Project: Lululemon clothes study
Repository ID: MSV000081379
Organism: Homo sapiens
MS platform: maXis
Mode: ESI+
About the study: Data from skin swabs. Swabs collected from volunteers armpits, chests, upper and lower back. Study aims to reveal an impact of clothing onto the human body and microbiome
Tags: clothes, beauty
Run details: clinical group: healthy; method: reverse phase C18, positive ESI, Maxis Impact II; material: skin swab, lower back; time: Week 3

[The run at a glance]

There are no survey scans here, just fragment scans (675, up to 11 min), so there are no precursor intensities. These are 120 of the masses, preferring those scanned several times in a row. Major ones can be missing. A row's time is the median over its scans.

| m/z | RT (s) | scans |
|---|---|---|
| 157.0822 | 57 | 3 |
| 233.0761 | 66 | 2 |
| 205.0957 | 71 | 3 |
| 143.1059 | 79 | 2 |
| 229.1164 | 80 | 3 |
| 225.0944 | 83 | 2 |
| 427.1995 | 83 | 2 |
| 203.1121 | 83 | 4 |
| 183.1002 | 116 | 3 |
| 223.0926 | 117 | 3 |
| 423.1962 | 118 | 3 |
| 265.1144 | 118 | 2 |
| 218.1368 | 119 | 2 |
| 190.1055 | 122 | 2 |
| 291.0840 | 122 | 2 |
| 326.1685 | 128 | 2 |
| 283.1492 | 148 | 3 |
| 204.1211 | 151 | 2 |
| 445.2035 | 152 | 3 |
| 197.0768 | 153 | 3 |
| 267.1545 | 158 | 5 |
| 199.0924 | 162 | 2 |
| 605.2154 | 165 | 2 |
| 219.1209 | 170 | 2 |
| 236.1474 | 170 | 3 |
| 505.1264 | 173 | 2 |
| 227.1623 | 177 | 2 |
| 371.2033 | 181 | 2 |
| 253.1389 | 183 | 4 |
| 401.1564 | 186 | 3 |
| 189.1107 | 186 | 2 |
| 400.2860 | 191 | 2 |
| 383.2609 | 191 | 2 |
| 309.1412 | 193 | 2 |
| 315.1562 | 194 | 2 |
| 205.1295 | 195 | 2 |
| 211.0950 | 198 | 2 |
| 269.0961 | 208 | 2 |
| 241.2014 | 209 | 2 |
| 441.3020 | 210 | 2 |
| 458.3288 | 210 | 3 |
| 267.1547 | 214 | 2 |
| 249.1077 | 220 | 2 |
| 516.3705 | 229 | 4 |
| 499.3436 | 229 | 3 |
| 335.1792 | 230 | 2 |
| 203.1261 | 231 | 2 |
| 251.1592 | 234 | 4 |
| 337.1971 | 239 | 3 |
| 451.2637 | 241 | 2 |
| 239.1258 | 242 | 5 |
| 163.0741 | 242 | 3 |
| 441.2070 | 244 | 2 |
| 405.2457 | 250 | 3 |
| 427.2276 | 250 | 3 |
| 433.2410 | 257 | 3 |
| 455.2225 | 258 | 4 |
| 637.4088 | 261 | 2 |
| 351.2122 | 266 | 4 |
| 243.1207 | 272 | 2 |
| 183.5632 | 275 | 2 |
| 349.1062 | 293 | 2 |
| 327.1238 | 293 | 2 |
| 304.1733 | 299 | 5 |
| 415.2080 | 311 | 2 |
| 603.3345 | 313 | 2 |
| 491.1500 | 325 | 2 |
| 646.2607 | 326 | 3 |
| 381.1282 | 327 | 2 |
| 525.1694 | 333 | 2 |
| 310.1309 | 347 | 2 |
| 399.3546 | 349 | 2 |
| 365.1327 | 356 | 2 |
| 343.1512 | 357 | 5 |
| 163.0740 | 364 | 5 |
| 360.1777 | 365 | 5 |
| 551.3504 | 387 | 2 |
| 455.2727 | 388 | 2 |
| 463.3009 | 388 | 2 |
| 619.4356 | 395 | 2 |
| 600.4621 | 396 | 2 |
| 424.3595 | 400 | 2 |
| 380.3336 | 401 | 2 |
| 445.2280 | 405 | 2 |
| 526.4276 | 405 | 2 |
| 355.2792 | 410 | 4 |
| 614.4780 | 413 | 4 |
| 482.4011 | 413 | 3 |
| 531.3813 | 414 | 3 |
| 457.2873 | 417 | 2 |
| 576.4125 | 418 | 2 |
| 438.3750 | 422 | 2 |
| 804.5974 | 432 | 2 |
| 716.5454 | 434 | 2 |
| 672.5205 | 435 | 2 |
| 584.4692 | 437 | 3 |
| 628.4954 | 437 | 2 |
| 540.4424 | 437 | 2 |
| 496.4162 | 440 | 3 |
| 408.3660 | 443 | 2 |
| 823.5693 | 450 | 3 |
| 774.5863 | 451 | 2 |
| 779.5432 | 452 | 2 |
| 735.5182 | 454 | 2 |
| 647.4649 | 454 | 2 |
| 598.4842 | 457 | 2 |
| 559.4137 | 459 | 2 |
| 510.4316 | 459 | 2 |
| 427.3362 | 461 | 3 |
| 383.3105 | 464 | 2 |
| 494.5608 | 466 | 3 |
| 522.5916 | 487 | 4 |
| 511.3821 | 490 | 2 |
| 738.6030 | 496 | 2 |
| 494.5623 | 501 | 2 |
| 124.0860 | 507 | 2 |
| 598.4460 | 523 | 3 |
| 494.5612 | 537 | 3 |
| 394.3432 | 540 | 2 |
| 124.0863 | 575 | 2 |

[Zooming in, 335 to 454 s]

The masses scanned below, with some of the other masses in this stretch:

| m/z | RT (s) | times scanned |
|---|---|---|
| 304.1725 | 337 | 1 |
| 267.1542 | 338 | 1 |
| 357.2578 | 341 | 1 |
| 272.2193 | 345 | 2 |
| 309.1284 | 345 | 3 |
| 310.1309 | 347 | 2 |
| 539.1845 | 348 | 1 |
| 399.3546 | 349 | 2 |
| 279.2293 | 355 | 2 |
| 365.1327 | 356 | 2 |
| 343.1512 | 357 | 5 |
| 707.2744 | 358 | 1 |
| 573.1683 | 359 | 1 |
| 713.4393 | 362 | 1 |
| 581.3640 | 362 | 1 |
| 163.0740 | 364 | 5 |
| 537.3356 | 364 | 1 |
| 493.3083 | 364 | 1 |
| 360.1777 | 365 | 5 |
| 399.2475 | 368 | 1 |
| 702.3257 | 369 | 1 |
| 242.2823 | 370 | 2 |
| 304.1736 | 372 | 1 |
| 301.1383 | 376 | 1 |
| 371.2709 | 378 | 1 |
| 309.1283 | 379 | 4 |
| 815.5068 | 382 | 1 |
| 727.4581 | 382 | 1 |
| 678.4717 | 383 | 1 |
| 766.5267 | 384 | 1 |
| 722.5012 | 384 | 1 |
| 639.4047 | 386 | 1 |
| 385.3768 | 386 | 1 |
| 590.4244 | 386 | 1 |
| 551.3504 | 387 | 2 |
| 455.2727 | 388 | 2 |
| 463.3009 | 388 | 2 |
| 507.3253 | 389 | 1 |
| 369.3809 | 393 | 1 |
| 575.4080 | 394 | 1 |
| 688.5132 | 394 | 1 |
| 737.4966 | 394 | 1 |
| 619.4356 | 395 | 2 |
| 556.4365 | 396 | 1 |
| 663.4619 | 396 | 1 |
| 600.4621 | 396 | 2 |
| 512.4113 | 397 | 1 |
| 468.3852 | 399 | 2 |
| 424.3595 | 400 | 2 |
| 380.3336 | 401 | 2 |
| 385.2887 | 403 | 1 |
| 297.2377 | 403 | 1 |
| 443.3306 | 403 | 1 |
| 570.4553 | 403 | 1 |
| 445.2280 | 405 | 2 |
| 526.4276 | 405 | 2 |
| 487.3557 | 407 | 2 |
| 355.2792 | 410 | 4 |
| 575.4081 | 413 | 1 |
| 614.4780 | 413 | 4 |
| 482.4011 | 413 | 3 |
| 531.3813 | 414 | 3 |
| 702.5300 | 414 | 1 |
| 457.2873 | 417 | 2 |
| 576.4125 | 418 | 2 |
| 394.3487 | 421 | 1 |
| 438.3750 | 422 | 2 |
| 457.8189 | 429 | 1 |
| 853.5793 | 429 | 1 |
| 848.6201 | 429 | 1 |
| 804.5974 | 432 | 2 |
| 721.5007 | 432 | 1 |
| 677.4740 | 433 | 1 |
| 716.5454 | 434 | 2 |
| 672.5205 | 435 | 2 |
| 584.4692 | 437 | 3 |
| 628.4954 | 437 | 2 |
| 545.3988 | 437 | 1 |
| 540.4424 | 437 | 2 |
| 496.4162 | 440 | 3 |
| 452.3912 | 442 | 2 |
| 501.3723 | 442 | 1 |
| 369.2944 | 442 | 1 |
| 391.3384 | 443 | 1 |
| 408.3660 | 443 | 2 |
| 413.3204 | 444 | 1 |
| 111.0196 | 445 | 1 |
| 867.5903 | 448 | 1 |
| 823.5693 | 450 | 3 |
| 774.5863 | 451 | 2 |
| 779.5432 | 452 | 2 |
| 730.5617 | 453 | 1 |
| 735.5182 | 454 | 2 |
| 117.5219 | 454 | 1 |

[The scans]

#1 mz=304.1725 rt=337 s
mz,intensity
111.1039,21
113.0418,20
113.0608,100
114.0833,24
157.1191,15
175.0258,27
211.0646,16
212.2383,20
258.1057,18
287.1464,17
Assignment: Precursor loses NH3 to 287.1464. Best ion formula, uncertain: C14H26NO6+. This scan alone may not settle the call.

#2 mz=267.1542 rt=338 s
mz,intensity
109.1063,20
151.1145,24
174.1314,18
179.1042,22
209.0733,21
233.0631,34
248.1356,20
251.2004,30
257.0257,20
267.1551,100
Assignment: Best ion formula, uncertain: C13H24NaO4+. This ion alone may not settle the call. Much of the strong signal is not assigned to this ion.

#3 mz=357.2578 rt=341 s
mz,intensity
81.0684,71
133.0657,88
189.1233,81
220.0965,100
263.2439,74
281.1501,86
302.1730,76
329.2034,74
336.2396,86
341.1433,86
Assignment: Best ion formula, uncertain: C18H38NaO5+. This ion alone may not settle the call. Much of the strong signal is not assigned to this ion.

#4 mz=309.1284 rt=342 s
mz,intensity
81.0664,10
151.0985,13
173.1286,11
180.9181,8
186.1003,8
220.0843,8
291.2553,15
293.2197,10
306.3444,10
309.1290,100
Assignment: Best ion formula, uncertain: C14H22NaO6+. This ion alone may not settle the call.

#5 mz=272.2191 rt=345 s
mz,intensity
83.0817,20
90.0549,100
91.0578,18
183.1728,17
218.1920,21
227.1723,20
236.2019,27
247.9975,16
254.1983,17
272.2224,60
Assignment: Fragments: 236.2019 C15H26NO+, 90.0549 C3H8NO2+. Best ion formula, uncertain: C15H30NO3+. Class: Carboxylic acids and derivatives.

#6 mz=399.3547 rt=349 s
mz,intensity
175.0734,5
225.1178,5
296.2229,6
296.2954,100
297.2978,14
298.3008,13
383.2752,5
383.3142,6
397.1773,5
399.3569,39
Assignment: [M+H]+ of C23H46N2O3; probably pendecamaine, CCCCCCCCCCCCCCCC(=O)NCCC[N+](C)(C)CC(=O)[O-] or a near isomer. Class: Carboxylic acids and derivatives.

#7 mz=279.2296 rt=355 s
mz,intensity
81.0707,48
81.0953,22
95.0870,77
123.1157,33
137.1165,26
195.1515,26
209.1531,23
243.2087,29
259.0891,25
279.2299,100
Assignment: Precursor loses 2 H2O to 243.2087. Assigned product ions: 123.1157 C9H15+, 95.0870 C7H11+, 81.0707 C6H9+. Best ion formula, uncertain: C18H31O2+. Class: Fatty Acyls.

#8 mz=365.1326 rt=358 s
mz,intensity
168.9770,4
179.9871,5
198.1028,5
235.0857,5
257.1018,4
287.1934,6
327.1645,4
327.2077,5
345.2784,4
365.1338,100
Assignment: Best ion formula, uncertain: C20H22NaO5+. This ion alone may not settle the call.

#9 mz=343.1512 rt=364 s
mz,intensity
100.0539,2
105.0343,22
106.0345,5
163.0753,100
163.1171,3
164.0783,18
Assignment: [M+H]+ of C20H22O5; probably Di(propylene glycol) dibenzoate, CC(COCC(C)OC(=O)c1ccccc1)OC(=O)c1ccccc1 or a near isomer. This scan alone may not settle the call.
Ranked candidates for C20H22O5 [M+H]+:
  0.41 Di(propylene glycol) dibenzoate, CC(COCC(C)OC(=O)c1ccccc1)OC(=O)c1ccccc1
  0.07 2-(2-benzoyloxypropoxy)propyl benzoate, CC(COC(=O)c1ccccc1)OCC(C)OC(=O)c1ccccc1
  0.07 3-(3-benzoyloxypropoxy)propyl benzoate, O=C(OCCCOCCCOC(=O)c1ccccc1)c1ccccc1
  0.45 other

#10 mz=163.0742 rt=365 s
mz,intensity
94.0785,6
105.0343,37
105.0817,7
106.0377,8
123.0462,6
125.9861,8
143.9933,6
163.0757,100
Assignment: Best ion formula, uncertain: C10H11O2+.
Ranked candidates for C10H10O2 [M+H]+:
  0.44 Benzoylacetone, CC(=O)CC(=O)c1ccccc1
  0.05 Allyl benzoate, C=CCOC(=O)c1ccccc1
  0.51 other

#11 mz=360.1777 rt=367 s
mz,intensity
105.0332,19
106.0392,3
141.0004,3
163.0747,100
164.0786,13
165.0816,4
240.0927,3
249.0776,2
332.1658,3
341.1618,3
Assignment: Fragments: 163.0747 C10H11O2+, 105.0332 C7H5O+. Tentatively Di(propylene glycol) dibenzoate, CC(COCC(C)OC(=O)c1ccccc1)OC(=O)c1ccccc1 (C20H22O5, [M+NH4]+).
Ranked candidates for C20H22O5 [M+NH4]+:
  0.61 Di(propylene glycol) dibenzoate, CC(COCC(C)OC(=O)c1ccccc1)OC(=O)c1ccccc1
  0.14 2-(2-benzoyloxypropoxy)propyl benzoate, CC(COC(=O)c1ccccc1)OCC(C)OC(=O)c1ccccc1
  0.06 2-(1-benzoyloxypropan-2-yloxy)propyl benzoate, CC(COC(=O)c1ccccc1)OC(C)COC(=O)c1ccccc1
  0.04 3-(3-benzoyloxypropoxy)propyl benzoate, O=C(OCCCOCCCOC(=O)c1ccccc1)c1ccccc1
  0.15 other

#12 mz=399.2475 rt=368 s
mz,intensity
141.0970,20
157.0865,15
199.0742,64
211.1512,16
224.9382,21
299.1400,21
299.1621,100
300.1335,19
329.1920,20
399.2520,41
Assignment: Tentatively Tri(butoxyethyl)phosphate, CCCCOCCOP(=O)(OCCOCCCC)OCCOCCCC or a related isomer (C18H39O7P, [M+H]+).

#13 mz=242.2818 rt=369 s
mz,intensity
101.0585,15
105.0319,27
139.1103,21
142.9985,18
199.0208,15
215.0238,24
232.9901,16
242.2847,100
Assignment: Best ion formula, uncertain: C16H36N+. This scan alone may not settle the call.

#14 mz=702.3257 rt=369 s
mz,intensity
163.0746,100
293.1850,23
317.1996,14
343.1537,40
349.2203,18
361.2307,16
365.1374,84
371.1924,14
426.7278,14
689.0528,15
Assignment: Comes out with scan 11, and the two masses fit one molecule, C20H22O5, as [M+NH4]+ there and [2M+NH4]+ here. The ion is then C40H48NO10+.

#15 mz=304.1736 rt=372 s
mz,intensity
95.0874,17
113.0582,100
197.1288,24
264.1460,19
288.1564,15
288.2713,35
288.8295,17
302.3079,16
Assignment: C14H26NO6+; most likely C14H22O6 as [M+NH4]+. No structure assigned. This scan alone may not settle the call.
Ranked candidates for C14H22O6 [M+NH4]+:
  0.40 C=C(C)C(=O)OCCOCCOCCOC(=O)C(=C)C
  0.03 CC=CC(=O)OCCOCCOCCOC(=O)C=CC
  0.57 other

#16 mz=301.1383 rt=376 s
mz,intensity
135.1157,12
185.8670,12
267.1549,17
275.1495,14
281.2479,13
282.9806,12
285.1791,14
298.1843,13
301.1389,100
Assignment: Best ion formula, uncertain: C16H22NaO4+. This scan alone may not settle the call.

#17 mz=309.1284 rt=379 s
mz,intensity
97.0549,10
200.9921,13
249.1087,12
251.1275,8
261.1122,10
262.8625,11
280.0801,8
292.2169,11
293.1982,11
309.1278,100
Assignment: Precursor loses C2H4O2 to 249.1087. Best ion formula, uncertain: C14H22NaO6+. This ion alone may not settle the call.

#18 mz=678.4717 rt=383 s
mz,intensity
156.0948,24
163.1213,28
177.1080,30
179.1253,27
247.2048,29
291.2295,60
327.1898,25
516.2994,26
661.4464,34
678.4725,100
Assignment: Precursor loses NH3 to 661.4464. Tentatively the lipid PC 27:1;O (C35H68NO9P, [M+H]+). This spectrum alone may not be enough to confirm it.

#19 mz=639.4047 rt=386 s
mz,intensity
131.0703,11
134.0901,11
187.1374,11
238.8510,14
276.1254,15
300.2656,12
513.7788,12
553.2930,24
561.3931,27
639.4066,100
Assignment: Best ion formula, uncertain: C33H60NaO10+. This ion alone may not settle the call.

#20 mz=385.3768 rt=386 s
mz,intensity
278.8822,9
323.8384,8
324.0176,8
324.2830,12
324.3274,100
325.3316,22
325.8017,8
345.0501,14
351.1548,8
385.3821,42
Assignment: C23H49N2O2+; most likely C23H48N2O2 as [M+H]+. No structure assigned. This scan alone may not settle the call.
Ranked candidates for C23H48N2O2 [M+H]+:
  0.47 N,N-dimethyl-3-(octadecanoylamino)propan-1-amine oxide, CCCCCCCCCCCCCCCCCC(=O)NCCC[N+](C)(C)[O-]
  0.04 CC(C)CCCCCCCCCCCCCCC(=O)NCCC[N+](C)(C)[O-]
  0.49 other

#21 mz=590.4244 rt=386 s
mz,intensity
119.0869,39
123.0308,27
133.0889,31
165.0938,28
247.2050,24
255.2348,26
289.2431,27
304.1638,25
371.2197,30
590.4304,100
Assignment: Best ion formula, uncertain: C31H60NO9+. This scan alone may not settle the call.

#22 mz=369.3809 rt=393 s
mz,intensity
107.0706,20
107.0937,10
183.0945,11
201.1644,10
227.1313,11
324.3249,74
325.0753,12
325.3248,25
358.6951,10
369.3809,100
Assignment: Precursor loses C2H7N to 324.3249. Ion formula C23H49N2O+; adduct and structure open. This scan alone may not settle the call.

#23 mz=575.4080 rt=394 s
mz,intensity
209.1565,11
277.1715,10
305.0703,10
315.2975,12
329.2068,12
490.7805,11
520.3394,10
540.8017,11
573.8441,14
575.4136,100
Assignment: Best ion formula, uncertain: C29H60NaO9+. This ion alone may not settle the call.

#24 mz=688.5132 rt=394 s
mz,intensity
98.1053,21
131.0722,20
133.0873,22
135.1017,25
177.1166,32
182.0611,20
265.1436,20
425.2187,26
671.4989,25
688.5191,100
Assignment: Best ion formula, uncertain: C34H74NO12+. This scan alone may not settle the call.

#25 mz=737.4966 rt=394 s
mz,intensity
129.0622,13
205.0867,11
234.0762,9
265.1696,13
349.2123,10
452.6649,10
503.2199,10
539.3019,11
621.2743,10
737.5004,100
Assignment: Best ion formula, uncertain: C36H74NaO13+. This ion alone may not settle the call.

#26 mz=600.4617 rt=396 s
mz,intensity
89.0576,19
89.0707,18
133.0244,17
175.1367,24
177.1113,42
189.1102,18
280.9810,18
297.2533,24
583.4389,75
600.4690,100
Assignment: Precursor loses NH3 to 583.4389. Ion formula C30H66NO10+; adduct and structure open. This scan alone may not settle the call.

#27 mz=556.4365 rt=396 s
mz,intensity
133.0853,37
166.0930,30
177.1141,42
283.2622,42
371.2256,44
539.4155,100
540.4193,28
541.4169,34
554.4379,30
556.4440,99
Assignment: Precursor loses NH3 to 539.4155. Best ion formula, uncertain: C28H62NO9+. This scan alone may not settle the call.

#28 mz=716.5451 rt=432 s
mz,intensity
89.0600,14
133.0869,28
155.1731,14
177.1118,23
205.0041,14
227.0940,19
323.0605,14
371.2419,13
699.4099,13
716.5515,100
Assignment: Best ion formula, uncertain: C36H78NO12+. This scan alone may not settle the call.

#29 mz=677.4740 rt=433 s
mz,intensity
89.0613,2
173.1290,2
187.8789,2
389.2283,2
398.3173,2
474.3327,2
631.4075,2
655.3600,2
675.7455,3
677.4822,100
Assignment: Best ion formula, uncertain: C34H70NaO11+. This ion alone may not settle the call.

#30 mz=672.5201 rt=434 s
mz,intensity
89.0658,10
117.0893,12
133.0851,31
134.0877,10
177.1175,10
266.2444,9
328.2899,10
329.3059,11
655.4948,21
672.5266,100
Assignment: Precursor loses NH3 to 655.4948. Best ion formula, uncertain: C34H74NO11+. This scan alone may not settle the call.

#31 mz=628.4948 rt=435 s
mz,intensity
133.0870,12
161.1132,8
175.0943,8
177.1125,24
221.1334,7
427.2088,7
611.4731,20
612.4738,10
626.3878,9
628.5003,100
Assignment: Precursor loses NH3 to 611.4731. Best ion formula, uncertain: C32H70NO10+. This scan alone may not settle the call.

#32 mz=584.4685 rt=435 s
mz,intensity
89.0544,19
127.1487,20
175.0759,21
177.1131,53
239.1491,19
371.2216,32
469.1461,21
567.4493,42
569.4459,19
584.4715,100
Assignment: Best ion formula, uncertain: C30H66NO9+. This scan alone may not settle the call.

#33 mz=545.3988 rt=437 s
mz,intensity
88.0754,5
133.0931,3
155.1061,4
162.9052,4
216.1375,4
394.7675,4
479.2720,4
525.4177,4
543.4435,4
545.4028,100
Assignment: Best ion formula, uncertain: C28H58NaO8+. This ion alone may not settle the call.

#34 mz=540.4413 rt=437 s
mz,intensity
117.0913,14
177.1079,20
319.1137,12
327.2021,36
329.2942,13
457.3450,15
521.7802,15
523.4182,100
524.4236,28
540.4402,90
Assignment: Precursor loses NH3 to 523.4182. No confident formula. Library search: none.

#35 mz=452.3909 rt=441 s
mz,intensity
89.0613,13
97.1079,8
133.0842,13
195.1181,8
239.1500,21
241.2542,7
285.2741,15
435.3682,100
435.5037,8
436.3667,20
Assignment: Ion formula C24H54NO6+; adduct and structure open.

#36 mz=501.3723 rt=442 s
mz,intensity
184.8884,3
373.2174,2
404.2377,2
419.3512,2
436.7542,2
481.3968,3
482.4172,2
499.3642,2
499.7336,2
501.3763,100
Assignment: Best ion formula, uncertain: C26H54NaO7+. This ion alone may not settle the call.

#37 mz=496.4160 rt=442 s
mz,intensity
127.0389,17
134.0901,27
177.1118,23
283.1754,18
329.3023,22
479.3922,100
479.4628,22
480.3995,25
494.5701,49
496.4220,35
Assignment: Precursor loses NH3 to 479.3922. Best ion formula, uncertain: C26H58NO7+. This scan alone may not settle the call.

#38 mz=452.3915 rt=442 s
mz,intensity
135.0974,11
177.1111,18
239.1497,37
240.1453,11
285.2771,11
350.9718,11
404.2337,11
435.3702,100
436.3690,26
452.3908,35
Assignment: C24H54NO6+; most likely C24H50O6 as [M+NH4]+. No structure assigned. This scan alone may not settle the call.
Ranked candidates for C24H50O6 [M+NH4]+:
  0.47 CCCCCCCCCCCCCCOCCOCCOCCOCCOCCO
  0.53 other

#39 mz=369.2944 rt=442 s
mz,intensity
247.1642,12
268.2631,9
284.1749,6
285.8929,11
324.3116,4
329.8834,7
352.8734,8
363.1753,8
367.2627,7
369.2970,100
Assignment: Best ion formula, uncertain: C20H42NaO4+. This ion alone may not settle the call.

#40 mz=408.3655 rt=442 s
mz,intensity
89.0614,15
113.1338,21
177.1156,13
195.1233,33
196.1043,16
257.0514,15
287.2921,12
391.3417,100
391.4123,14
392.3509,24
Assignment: Precursor loses NH3 to 391.3417. Best ion formula, uncertain: C22H50NO5+. This ion alone may not settle the call.

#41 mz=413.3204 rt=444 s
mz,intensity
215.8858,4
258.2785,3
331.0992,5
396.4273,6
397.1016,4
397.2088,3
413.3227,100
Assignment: Best ion formula, uncertain: C22H46NaO5+. This ion alone may not settle the call.

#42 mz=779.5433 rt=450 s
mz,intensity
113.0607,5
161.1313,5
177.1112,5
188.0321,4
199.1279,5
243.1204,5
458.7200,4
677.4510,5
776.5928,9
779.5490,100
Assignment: Best ion formula, uncertain: C39H80NaO13+. This ion alone may not settle the call.

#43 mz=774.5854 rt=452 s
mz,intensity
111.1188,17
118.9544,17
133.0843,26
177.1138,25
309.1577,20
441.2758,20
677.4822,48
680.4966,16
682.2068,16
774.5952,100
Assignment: Best ion formula, uncertain: C39H84NO13+. This scan alone may not settle the call.

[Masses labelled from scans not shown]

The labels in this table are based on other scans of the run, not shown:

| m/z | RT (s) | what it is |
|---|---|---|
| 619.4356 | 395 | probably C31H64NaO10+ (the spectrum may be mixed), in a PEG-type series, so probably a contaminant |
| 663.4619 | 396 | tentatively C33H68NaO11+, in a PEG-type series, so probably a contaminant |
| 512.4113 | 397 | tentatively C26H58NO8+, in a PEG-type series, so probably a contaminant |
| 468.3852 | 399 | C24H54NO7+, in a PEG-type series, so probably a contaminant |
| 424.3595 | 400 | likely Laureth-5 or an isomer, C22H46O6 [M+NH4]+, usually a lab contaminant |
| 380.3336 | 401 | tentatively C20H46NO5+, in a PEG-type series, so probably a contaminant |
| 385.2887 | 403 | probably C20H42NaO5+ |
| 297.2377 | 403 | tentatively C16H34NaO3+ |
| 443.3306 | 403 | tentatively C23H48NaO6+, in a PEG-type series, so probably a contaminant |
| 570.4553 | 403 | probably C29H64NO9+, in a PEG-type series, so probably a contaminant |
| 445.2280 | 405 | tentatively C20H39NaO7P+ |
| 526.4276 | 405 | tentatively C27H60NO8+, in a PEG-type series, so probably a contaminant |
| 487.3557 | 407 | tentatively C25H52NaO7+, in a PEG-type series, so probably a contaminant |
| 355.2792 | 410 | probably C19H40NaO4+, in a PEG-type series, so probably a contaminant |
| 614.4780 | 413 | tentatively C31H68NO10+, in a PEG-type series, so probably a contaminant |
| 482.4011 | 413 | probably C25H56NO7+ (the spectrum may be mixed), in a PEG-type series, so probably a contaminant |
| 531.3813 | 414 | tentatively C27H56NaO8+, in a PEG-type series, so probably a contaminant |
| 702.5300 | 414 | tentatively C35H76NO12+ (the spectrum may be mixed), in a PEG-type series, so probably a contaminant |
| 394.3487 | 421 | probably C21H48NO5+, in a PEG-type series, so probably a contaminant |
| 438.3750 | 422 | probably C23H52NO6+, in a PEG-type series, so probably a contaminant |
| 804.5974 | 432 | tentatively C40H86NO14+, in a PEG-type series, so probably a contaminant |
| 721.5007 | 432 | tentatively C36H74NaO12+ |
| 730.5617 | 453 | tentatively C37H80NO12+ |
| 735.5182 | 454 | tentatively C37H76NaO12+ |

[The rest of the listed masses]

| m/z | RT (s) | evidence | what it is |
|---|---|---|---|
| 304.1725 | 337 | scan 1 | tentatively C14H26NO6+ |
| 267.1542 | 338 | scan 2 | tentatively C13H24NaO4+ (the spectrum may be mixed) |
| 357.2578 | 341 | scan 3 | tentatively C18H38NaO5+ (the spectrum may be mixed) |
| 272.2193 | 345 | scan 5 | tentatively C15H30NO3+ |
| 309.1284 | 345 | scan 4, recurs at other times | tentatively C14H22NaO6+ (perhaps background, or a peak's tail) |
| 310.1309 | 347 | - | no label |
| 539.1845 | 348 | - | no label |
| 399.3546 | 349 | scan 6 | likely pendecamaine or an isomer, C23H46N2O3 [M+H]+, usually a lab contaminant |
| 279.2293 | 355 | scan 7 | tentatively C18H31O2+ |
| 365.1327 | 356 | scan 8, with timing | probably [M+Na]+ of the molecule that gives 343.1512 (likely Di(propylene glycol) dibenzoate or an isomer), usually a lab contaminant |
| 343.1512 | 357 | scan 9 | likely Di(propylene glycol) dibenzoate or an isomer, C20H22O5 [M+H]+, usually a lab contaminant |
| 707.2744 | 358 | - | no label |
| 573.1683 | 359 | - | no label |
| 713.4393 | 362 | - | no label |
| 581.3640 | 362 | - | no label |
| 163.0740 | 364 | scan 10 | tentatively C10H11O2+ |
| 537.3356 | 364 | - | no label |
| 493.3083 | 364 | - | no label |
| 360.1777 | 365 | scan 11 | tentatively Di(propylene glycol) dibenzoate, C20H22O5 [M+NH4]+, usually a lab contaminant |
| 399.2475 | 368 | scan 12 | tentatively Tri(butoxyethyl)phosphate or an isomer, C18H39O7P [M+H]+, usually a lab contaminant |
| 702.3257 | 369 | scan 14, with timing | probably [2M+NH4]+ of the molecule that gives 360.1777 (tentatively Di(propylene glycol) dibenzoate), usually a lab contaminant |
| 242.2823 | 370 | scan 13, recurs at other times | tentatively C16H36N+ (perhaps background, or a peak's tail) |
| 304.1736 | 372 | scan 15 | probably C14H22O6 [M+NH4]+ |
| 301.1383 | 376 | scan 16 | tentatively C16H22NaO4+ |
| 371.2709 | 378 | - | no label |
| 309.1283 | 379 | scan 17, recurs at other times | tentatively C14H22NaO6+ (perhaps background, or a peak's tail) |
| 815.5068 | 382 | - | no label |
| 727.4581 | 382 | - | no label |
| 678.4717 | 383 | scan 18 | tentatively PC 27:1;O, C35H68NO9P [M+H]+ |
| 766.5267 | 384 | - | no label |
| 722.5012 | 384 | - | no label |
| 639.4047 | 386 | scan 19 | tentatively C33H60NaO10+ |
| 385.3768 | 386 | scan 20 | probably C23H48N2O2 [M+H]+ |
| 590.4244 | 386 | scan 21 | tentatively C31H60NO9+ |
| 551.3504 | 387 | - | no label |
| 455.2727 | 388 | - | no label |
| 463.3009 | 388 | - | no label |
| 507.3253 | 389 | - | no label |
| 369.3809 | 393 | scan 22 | probably C23H49N2O+ |
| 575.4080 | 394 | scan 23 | tentatively C29H60NaO9+, in a PEG-type series, so probably a contaminant |
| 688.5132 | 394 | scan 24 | tentatively C34H74NO12+ |
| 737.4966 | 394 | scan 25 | tentatively C36H74NaO13+ |
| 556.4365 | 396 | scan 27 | tentatively C28H62NO9+, in a PEG-type series, so probably a contaminant |
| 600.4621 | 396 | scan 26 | probably C30H66NO10+, in a PEG-type series, so probably a contaminant |
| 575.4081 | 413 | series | likely an ethoxylated polymer, in a series 44.026 Da apart in neutral mass |
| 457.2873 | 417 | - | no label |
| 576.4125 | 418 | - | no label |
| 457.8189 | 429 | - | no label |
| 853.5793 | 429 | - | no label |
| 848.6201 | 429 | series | likely an ethoxylated polymer, in a series 44.026 Da apart in neutral mass |
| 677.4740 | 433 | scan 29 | tentatively C34H70NaO11+ |
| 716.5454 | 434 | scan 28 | tentatively C36H78NO12+, in a PEG-type series, so probably a contaminant |
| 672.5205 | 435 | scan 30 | tentatively C34H74NO11+, in a PEG-type series, so probably a contaminant |
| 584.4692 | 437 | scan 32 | tentatively C30H66NO9+, in a PEG-type series, so probably a contaminant |
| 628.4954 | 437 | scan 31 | tentatively C32H70NO10+, in a PEG-type series, so probably a contaminant |
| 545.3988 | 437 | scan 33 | tentatively C28H58NaO8+ |
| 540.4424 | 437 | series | likely an ethoxylated polymer, in a series 44.026 Da apart in neutral mass |
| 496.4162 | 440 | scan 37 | tentatively C26H58NO7+, in a PEG-type series, so probably a contaminant |
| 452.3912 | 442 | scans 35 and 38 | probably C24H50O6 [M+NH4]+, in a PEG-type series, so probably a contaminant |
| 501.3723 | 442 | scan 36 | tentatively C26H54NaO7+ |
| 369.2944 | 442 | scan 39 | tentatively C20H42NaO4+ |
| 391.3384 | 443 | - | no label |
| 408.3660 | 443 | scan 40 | tentatively C22H50NO5+, in a PEG-type series, so probably a contaminant |
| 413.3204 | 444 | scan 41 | tentatively C22H46NaO5+ |
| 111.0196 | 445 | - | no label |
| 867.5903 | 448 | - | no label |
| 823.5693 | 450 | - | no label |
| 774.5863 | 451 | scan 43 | tentatively C39H84NO13+ |
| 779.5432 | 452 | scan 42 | tentatively C39H80NaO13+ |
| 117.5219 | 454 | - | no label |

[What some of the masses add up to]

- At 357 s, 2 masses probably come from one molecule, likely Di(propylene glycol) dibenzoate or an isomer (C20H22O5), usually a lab contaminant: 343.1512 [M+H]+ and 365.1327 [M+Na]+.
- At 365 s, 2 masses probably come from one molecule, tentatively Di(propylene glycol) dibenzoate (C20H22O5), usually a lab contaminant: 360.1777 [M+NH4]+ and 702.3257 [2M+NH4]+.